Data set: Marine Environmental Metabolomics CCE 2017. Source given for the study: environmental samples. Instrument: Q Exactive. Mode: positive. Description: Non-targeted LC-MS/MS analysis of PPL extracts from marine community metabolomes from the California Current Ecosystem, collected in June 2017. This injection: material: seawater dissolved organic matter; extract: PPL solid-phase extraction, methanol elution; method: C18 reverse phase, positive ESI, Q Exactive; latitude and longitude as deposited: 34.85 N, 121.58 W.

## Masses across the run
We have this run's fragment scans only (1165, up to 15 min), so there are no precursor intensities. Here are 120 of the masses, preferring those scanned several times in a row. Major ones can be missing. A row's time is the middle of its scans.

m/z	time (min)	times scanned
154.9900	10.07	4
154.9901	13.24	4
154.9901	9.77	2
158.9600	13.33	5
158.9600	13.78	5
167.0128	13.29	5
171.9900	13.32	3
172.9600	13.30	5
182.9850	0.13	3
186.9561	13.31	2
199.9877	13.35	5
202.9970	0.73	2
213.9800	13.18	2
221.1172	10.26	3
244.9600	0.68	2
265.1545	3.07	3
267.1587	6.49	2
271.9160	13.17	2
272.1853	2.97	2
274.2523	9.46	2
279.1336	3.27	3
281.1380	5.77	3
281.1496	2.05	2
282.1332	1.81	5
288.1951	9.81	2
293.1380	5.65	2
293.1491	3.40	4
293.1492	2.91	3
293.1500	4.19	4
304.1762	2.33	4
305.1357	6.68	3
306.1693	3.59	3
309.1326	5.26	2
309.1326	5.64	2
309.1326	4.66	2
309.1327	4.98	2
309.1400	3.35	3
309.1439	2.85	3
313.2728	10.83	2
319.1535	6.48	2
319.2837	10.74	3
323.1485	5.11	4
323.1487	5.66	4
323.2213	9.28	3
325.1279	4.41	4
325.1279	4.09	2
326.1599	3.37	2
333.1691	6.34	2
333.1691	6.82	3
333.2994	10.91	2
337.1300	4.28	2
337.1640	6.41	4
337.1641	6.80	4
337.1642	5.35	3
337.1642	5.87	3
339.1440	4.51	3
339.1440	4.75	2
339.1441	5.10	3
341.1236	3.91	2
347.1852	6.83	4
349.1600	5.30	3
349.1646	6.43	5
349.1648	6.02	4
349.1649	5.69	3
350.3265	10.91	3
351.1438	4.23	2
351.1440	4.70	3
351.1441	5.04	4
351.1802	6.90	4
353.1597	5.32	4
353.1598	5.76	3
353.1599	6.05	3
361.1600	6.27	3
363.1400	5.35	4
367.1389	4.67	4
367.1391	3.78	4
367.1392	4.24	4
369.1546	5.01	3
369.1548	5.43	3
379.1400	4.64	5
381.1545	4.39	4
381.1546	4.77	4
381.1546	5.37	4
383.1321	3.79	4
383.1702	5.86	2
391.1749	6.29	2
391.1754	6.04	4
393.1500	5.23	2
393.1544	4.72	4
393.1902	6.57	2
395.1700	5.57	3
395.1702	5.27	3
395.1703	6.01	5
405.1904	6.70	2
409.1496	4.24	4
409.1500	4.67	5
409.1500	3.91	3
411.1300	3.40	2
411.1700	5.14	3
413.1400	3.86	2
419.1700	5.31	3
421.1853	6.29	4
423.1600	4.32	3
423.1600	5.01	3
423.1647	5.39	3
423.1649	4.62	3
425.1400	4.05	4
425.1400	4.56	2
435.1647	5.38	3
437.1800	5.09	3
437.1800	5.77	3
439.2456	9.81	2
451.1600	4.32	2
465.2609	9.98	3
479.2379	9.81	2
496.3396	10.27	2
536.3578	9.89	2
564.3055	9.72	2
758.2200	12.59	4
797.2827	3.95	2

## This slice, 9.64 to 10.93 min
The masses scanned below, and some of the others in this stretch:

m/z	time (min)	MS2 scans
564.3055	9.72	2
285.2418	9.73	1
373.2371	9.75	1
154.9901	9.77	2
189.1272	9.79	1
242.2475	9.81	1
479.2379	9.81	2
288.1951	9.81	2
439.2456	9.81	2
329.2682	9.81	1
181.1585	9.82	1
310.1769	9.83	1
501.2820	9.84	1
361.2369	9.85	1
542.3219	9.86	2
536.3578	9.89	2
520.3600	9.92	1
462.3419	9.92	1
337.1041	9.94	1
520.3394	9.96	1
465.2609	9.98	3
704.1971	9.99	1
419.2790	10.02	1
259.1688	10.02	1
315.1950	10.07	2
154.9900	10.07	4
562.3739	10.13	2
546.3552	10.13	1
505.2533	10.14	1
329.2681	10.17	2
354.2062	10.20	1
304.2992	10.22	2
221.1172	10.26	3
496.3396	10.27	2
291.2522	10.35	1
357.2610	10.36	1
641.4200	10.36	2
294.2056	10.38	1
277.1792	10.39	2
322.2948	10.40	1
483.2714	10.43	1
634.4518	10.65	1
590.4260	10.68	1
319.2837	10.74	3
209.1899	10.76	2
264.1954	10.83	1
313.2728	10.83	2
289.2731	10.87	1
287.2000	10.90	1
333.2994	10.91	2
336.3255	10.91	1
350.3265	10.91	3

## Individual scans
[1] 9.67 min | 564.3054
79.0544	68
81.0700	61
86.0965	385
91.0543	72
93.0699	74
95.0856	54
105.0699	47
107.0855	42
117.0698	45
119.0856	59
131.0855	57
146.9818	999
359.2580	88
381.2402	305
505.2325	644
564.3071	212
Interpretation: Likely the lipid LPC 20:5 (C28H48NO7P, [M+Na]+). Confidence 0.81.
Peak formulas, by exact mass:
  79.0544: C6H7+
  81.0700: C6H9+
  86.0965: C5H12N+
  91.0543: C7H7+
  93.0699: C7H9+
  95.0856: C7H11+
  105.0699: C8H9+
  107.0855: C8H11+
  117.0698: C9H9+
  119.0856: C9H11+
  131.0855: C10H11+
  146.9818: C2H5NaO4P+
  359.2580: C23H35O3+
  505.2325: C25H39NaO7P+
  564.3071: C28H48NNaO7P+ (precursor)

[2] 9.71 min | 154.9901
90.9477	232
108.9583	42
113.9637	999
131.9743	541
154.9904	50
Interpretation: Reads as iron adduct ion (FeC4H7N2O+). Confidence 0.92.

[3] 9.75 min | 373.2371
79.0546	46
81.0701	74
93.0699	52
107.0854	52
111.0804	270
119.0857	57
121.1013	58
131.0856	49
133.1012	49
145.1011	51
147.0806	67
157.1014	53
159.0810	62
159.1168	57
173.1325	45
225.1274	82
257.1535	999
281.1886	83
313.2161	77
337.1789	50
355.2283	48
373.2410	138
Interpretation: Ion formula C23H33O4+; adduct and structure open. Confidence 0.99.
Peak formulas, by exact mass:
  79.0546: C6H7+
  81.0701: C6H9+
  93.0699: C7H9+
  107.0854: C8H11+
  111.0804: C7H11O+
  119.0857: C9H11+
  121.1013: C9H13+
  131.0856: C10H11+
  133.1012: C10H13+
  145.1011: C11H13+
  147.0806: C10H11O+
  157.1014: C12H13+
  159.0810: C11H11O+
  159.1168: C12H15+
  173.1325: C13H17+
  225.1274: C16H17O+
  257.1535: C17H21O2+
  313.2161: C21H29O2+
  355.2283: C23H31O3+
  373.2410: C23H33O4+ (precursor)

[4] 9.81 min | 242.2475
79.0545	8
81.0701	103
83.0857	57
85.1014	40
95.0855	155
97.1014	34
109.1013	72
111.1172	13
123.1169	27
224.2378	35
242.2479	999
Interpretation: Ion C15H32NO+, likely [M+H]+ of C15H31NO; structure open. Confidence 0.95.
Peak formulas, by exact mass:
  79.0545: C6H7+
  81.0701: C6H9+
  83.0857: C6H11+
  85.1014: C6H13+
  95.0855: C7H11+
  97.1014: C7H13+
  109.1013: C8H13+
  111.1172: C8H15+
  123.1169: C9H15+
  224.2378: C15H30N+
  242.2479: C15H32NO+ (precursor)
Chance of each structure for C15H31NO [M+H]+:
  2-aminopentadec-4-en-1-ol, CCCCCCCCCCC=CCC(N)CO 31%
  15-aminopentadecan-2-one, CC(=O)CCCCCCCCCCCCCN 20%
  other 49%

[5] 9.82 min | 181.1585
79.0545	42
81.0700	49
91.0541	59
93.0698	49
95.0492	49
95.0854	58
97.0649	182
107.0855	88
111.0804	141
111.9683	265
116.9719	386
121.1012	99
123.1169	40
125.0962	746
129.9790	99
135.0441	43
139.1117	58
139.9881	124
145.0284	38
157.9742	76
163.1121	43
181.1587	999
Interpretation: Ion C12H21O+, likely [M+H]+ of C12H20O; structure open. Confidence 0.85.
Peak formulas, by exact mass:
  79.0545: C6H7+
  81.0700: C6H9+
  91.0541: C7H7+
  93.0698: C7H9+
  95.0492: C6H7O+
  95.0854: C7H11+
  97.0649: C6H9O+
  107.0855: C8H11+
  111.0804: C7H11O+
  121.1012: C9H13+
  123.1169: C9H15+
  125.0962: C8H13O+
  139.1117: C9H15O+
  181.1587: C12H21O+ (precursor)

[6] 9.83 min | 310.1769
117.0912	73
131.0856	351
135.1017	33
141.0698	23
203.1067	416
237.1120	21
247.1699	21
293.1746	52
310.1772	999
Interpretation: Ion formula C18H25NNaO2+; adduct and structure open. This ion alone may not settle the call. Confidence 0.94.
Peak formulas, by exact mass:
  117.0912: C6H13O2+
  131.0856: C10H11+
  141.0698: C11H9+
  203.1067: C13H15O2+
  247.1699: C16H23O2+
  293.1746: C18H24NNaO+•
  310.1772: C18H25NNaO2+ (precursor)

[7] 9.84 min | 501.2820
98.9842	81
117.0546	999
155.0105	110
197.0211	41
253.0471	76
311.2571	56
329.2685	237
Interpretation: A weak lead: LPG 16:0;O, C22H45O10P, [M+H]+. Confidence 0.63.
Peak formulas, by exact mass:
  98.9842: H4O4P+
  117.0546: C5H9O3+
  155.0105: C3H8O5P+
  197.0211: C5H10O6P+
  253.0471: C8H14O7P+
  311.2571: C19H35O3+
  329.2685: C19H37O4+

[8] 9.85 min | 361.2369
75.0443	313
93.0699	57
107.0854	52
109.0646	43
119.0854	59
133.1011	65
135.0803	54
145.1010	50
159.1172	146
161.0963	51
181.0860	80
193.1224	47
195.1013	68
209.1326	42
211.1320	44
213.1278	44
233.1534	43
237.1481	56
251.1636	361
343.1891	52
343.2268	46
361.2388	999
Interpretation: Ion formula C22H33O4+; adduct and structure open. Confidence 0.99.
Peak formulas, by exact mass:
  75.0443: C3H7O2+
  93.0699: C7H9+
  107.0854: C8H11+
  109.0646: C7H9O+
  119.0854: C9H11+
  133.1011: C10H13+
  135.0803: C9H11O+
  145.1010: C11H13+
  159.1172: C12H15+
  161.0963: C11H13O+
  181.0860: C10H13O3+
  193.1224: C12H17O2+
  195.1013: C11H15O3+
  211.1320: C12H19O3+
  213.1278: C15H17O+
  233.1534: C15H21O2+
  237.1481: C14H21O3+
  251.1636: C15H23O3+
  343.2268: C22H31O3+
  361.2388: C22H33O4+ (precursor)

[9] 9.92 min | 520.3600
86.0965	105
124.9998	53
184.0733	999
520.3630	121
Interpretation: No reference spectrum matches. Ranked ion formulas (unconfirmed): C28H51NNaO6+, score 0.23. Fragments with one fitting formula: 86.0965 C5H12N+.

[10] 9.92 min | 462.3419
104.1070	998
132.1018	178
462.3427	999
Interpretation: [M+H]+ of C24H47NO7; a weak lead is LDGCC 14:0, CCCCCCCCCCCCCC(=O)OCC(O)COC(OCC[N+](C)(C)C)C(=O)[O-] or something close to it. Confidence 0.63.
Peak formulas, by exact mass:
  104.1070: C5H14NO+
  132.1018: C6H14NO2+
  462.3427: C24H48NO7+ (precursor)

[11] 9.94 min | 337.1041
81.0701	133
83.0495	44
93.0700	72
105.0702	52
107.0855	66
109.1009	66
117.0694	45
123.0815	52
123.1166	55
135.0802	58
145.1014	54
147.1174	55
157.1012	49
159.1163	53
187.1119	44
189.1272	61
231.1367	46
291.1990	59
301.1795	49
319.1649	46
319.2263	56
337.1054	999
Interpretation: Ion formula probably C18H18NaO5+. Confidence 0.69.
Peak formulas, by exact mass:
  81.0701: C6H9+
  83.0495: C5H7O+
  93.0700: C7H9+
  105.0702: C8H9+
  107.0855: C8H11+
  109.1009: C8H13+
  117.0694: C9H9+
  135.0802: C9H11O+
  145.1014: C11H13+
  147.1174: C11H15+
  157.1012: C12H13+
  159.1163: C12H15+
  187.1119: C13H15O+
  337.1054: C18H18NaO5+ (precursor)

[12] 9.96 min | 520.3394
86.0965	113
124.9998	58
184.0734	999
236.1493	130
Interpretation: Likely the lipid LPC 18:2 (C26H50NO7P, [M+H]+). Confidence 0.82.
Peak formulas, by exact mass:
  86.0965: C5H12N+
  124.9998: C2H6O4P+
  184.0734: C5H15NO4P+

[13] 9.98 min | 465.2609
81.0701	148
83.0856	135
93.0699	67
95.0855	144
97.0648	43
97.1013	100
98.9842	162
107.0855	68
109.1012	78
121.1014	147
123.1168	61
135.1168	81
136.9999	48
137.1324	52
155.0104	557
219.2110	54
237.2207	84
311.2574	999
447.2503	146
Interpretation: Ion formula probably C22H42O8P+. Confidence 0.81.
Peak formulas, by exact mass:
  81.0701: C6H9+
  83.0856: C6H11+
  93.0699: C7H9+
  95.0855: C7H11+
  97.0648: C6H9O+
  97.1013: C7H13+
  98.9842: H4O4P+
  107.0855: C8H11+
  109.1012: C8H13+
  121.1014: C9H13+
  123.1168: C9H15+
  135.1168: C10H15+
  136.9999: C3H6O4P+
  137.1324: C10H17+
  155.0104: C3H8O5P+
  219.2110: C16H27+
  237.2207: C16H29O+
  311.2574: C19H35O3+
  447.2503: C22H40O7P+

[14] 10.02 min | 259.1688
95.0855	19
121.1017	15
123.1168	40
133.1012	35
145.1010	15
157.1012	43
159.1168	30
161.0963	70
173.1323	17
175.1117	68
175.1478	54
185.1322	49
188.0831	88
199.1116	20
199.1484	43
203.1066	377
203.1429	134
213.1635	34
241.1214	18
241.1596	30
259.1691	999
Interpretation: Ion formula C17H23O2+; adduct and structure open. Confidence 1.00.
Peak formulas, by exact mass:
  95.0855: C7H11+
  121.1017: C9H13+
  123.1168: C9H15+
  133.1012: C10H13+
  145.1010: C11H13+
  157.1012: C12H13+
  159.1168: C12H15+
  161.0963: C11H13O+
  173.1323: C13H17+
  175.1117: C12H15O+
  175.1478: C13H19+
  185.1322: C14H17+
  188.0831: C12H12O2+•
  199.1116: C14H15O+
  199.1484: C15H19+
  203.1066: C13H15O2+
  203.1429: C14H19O+
  213.1635: C16H21+
  241.1596: C17H21O+
  259.1691: C17H23O2+ (precursor)

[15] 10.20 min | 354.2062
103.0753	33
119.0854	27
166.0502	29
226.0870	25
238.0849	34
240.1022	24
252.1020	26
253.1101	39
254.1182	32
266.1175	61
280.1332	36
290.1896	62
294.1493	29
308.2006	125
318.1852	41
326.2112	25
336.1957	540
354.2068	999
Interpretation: Ion formula C22H28NO3+; adduct and structure open. Confidence 1.00.
Peak formulas, by exact mass:
  103.0753: C5H11O2+
  119.0854: C9H11+
  166.0502: C8H8NO3+
  226.0870: C14H12NO2+
  240.1022: C15H14NO2+
  252.1020: C16H14NO2+
  254.1182: C16H16NO2+
  266.1175: C17H16NO2+
  280.1332: C18H18NO2+
  290.1896: C21H24N+
  294.1493: C19H20NO2+
  308.2006: C21H26NO+
  318.1852: C22H24NO+
  326.2112: C21H28NO2+
  336.1957: C22H26NO2+
  354.2068: C22H28NO3+ (precursor)

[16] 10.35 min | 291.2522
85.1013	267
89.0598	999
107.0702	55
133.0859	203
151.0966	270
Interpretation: Ion C16H35O4+, likely [M+H]+ of C16H34O4; structure open. Confidence 1.00. Class: Organooxygen compounds.
Peak formulas, by exact mass:
  85.1013: C6H13+
  107.0702: C4H11O3+
  151.0966: C6H15O4+

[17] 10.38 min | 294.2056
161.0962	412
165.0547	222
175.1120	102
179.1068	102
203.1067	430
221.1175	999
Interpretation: Ion formula C17H28NO3+; adduct and structure open. Confidence 1.00. Class: Benzene and substituted derivatives.
Peak formulas, by exact mass:
  161.0962: C11H13O+
  165.0547: C9H9O3+
  175.1120: C12H15O+
  179.1068: C11H15O2+
  221.1175: C13H17O3+

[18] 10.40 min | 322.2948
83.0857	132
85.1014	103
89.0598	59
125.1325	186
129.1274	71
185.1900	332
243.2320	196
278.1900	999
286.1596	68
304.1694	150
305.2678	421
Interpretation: Ion formula probably C17H40NO4+. The call may need more than this one scan.

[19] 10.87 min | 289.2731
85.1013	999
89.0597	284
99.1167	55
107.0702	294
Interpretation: Ion C17H37O3+, likely [M+H]+ of C17H36O3; structure open. Confidence 0.97.
Peak formulas, by exact mass:
  85.1013: C6H13+
  99.1167: C7H15+
  107.0702: C4H11O3+

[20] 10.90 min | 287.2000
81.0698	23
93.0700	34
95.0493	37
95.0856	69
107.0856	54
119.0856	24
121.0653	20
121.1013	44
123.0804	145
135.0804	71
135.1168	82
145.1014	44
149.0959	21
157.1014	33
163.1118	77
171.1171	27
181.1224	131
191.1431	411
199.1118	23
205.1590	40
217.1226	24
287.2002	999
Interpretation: Ion formula C19H27O2+; adduct and structure open. Confidence 1.00.
Peak formulas, by exact mass:
  81.0698: C6H9+
  93.0700: C7H9+
  95.0493: C6H7O+
  95.0856: C7H11+
  107.0856: C8H11+
  119.0856: C9H11+
  121.0653: C8H9O+
  121.1013: C9H13+
  123.0804: C8H11O+
  135.0804: C9H11O+
  135.1168: C10H15+
  145.1014: C11H13+
  149.0959: C10H13O+
  157.1014: C12H13+
  163.1118: C11H15O+
  171.1171: C13H15+
  181.1224: C11H17O2+
  191.1431: C13H19O+
  199.1118: C14H15O+
  205.1590: C14H21O+
  217.1226: C14H17O2+
  287.2002: C19H27O2+ (precursor)

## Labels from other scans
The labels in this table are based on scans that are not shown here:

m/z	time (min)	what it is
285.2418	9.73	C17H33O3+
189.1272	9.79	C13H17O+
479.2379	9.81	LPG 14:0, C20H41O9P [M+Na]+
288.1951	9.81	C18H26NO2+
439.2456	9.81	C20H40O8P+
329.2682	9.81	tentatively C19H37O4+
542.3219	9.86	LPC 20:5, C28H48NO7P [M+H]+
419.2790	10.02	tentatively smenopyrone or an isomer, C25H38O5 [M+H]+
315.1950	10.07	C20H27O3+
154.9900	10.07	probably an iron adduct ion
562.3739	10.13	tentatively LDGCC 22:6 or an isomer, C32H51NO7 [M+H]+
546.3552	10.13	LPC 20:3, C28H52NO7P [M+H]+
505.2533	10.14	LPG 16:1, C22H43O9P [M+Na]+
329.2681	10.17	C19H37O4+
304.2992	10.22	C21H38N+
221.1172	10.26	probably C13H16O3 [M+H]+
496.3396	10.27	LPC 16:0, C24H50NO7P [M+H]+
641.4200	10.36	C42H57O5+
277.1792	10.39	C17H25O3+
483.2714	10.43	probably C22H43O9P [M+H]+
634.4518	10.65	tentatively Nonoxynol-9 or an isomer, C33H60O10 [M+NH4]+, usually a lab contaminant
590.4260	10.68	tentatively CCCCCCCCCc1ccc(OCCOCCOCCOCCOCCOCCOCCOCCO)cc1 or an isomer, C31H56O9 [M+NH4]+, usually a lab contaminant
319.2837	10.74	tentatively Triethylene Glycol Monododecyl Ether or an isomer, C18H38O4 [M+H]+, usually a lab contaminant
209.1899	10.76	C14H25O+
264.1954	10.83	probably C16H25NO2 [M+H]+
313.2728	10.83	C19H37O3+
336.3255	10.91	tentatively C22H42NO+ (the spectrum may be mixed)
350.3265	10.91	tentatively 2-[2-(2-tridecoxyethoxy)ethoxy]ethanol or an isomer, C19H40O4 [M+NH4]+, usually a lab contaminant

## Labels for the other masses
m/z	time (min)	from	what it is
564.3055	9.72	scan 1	likely LPC 20:5, C28H48NO7P [M+Na]+
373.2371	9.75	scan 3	C23H33O4+
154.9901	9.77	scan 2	probably an iron adduct ion
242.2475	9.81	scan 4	probably C15H31NO [M+H]+
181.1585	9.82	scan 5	probably C12H20O [M+H]+
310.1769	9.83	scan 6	probably C18H25NNaO2+
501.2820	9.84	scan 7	tentatively LPG 16:0;O, C22H45O10P [M+H]+
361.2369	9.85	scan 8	C22H33O4+
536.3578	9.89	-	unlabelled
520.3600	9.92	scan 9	unlabelled
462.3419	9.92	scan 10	tentatively LDGCC 14:0 or an isomer, C24H47NO7 [M+H]+
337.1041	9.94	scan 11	tentatively C18H18NaO5+
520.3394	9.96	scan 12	likely LPC 18:2, C26H50NO7P [M+H]+
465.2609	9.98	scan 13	tentatively C22H42O8P+
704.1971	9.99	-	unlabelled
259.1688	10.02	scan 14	C17H23O2+
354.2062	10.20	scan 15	C22H28NO3+
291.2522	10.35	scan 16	probably C16H34O4 [M+H]+
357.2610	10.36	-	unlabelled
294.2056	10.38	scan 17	C17H28NO3+
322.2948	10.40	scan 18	tentatively C17H40NO4+
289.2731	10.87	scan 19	probably C17H36O3 [M+H]+
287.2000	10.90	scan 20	C19H27O2+
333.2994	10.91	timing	probably [M+H]+ of the molecule that gives 350.3265 (tentatively 2-[2-(2-tridecoxyethoxy)ethoxy]ethanol or an isomer), usually a lab contaminant

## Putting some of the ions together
- At 10.91 min, 2 masses probably come from one molecule, tentatively 2-[2-(2-tridecoxyethoxy)ethoxy]ethanol or an isomer (C19H40O4), usually a lab contaminant: 350.3265 [M+NH4]+ and 333.2994 [M+H]+.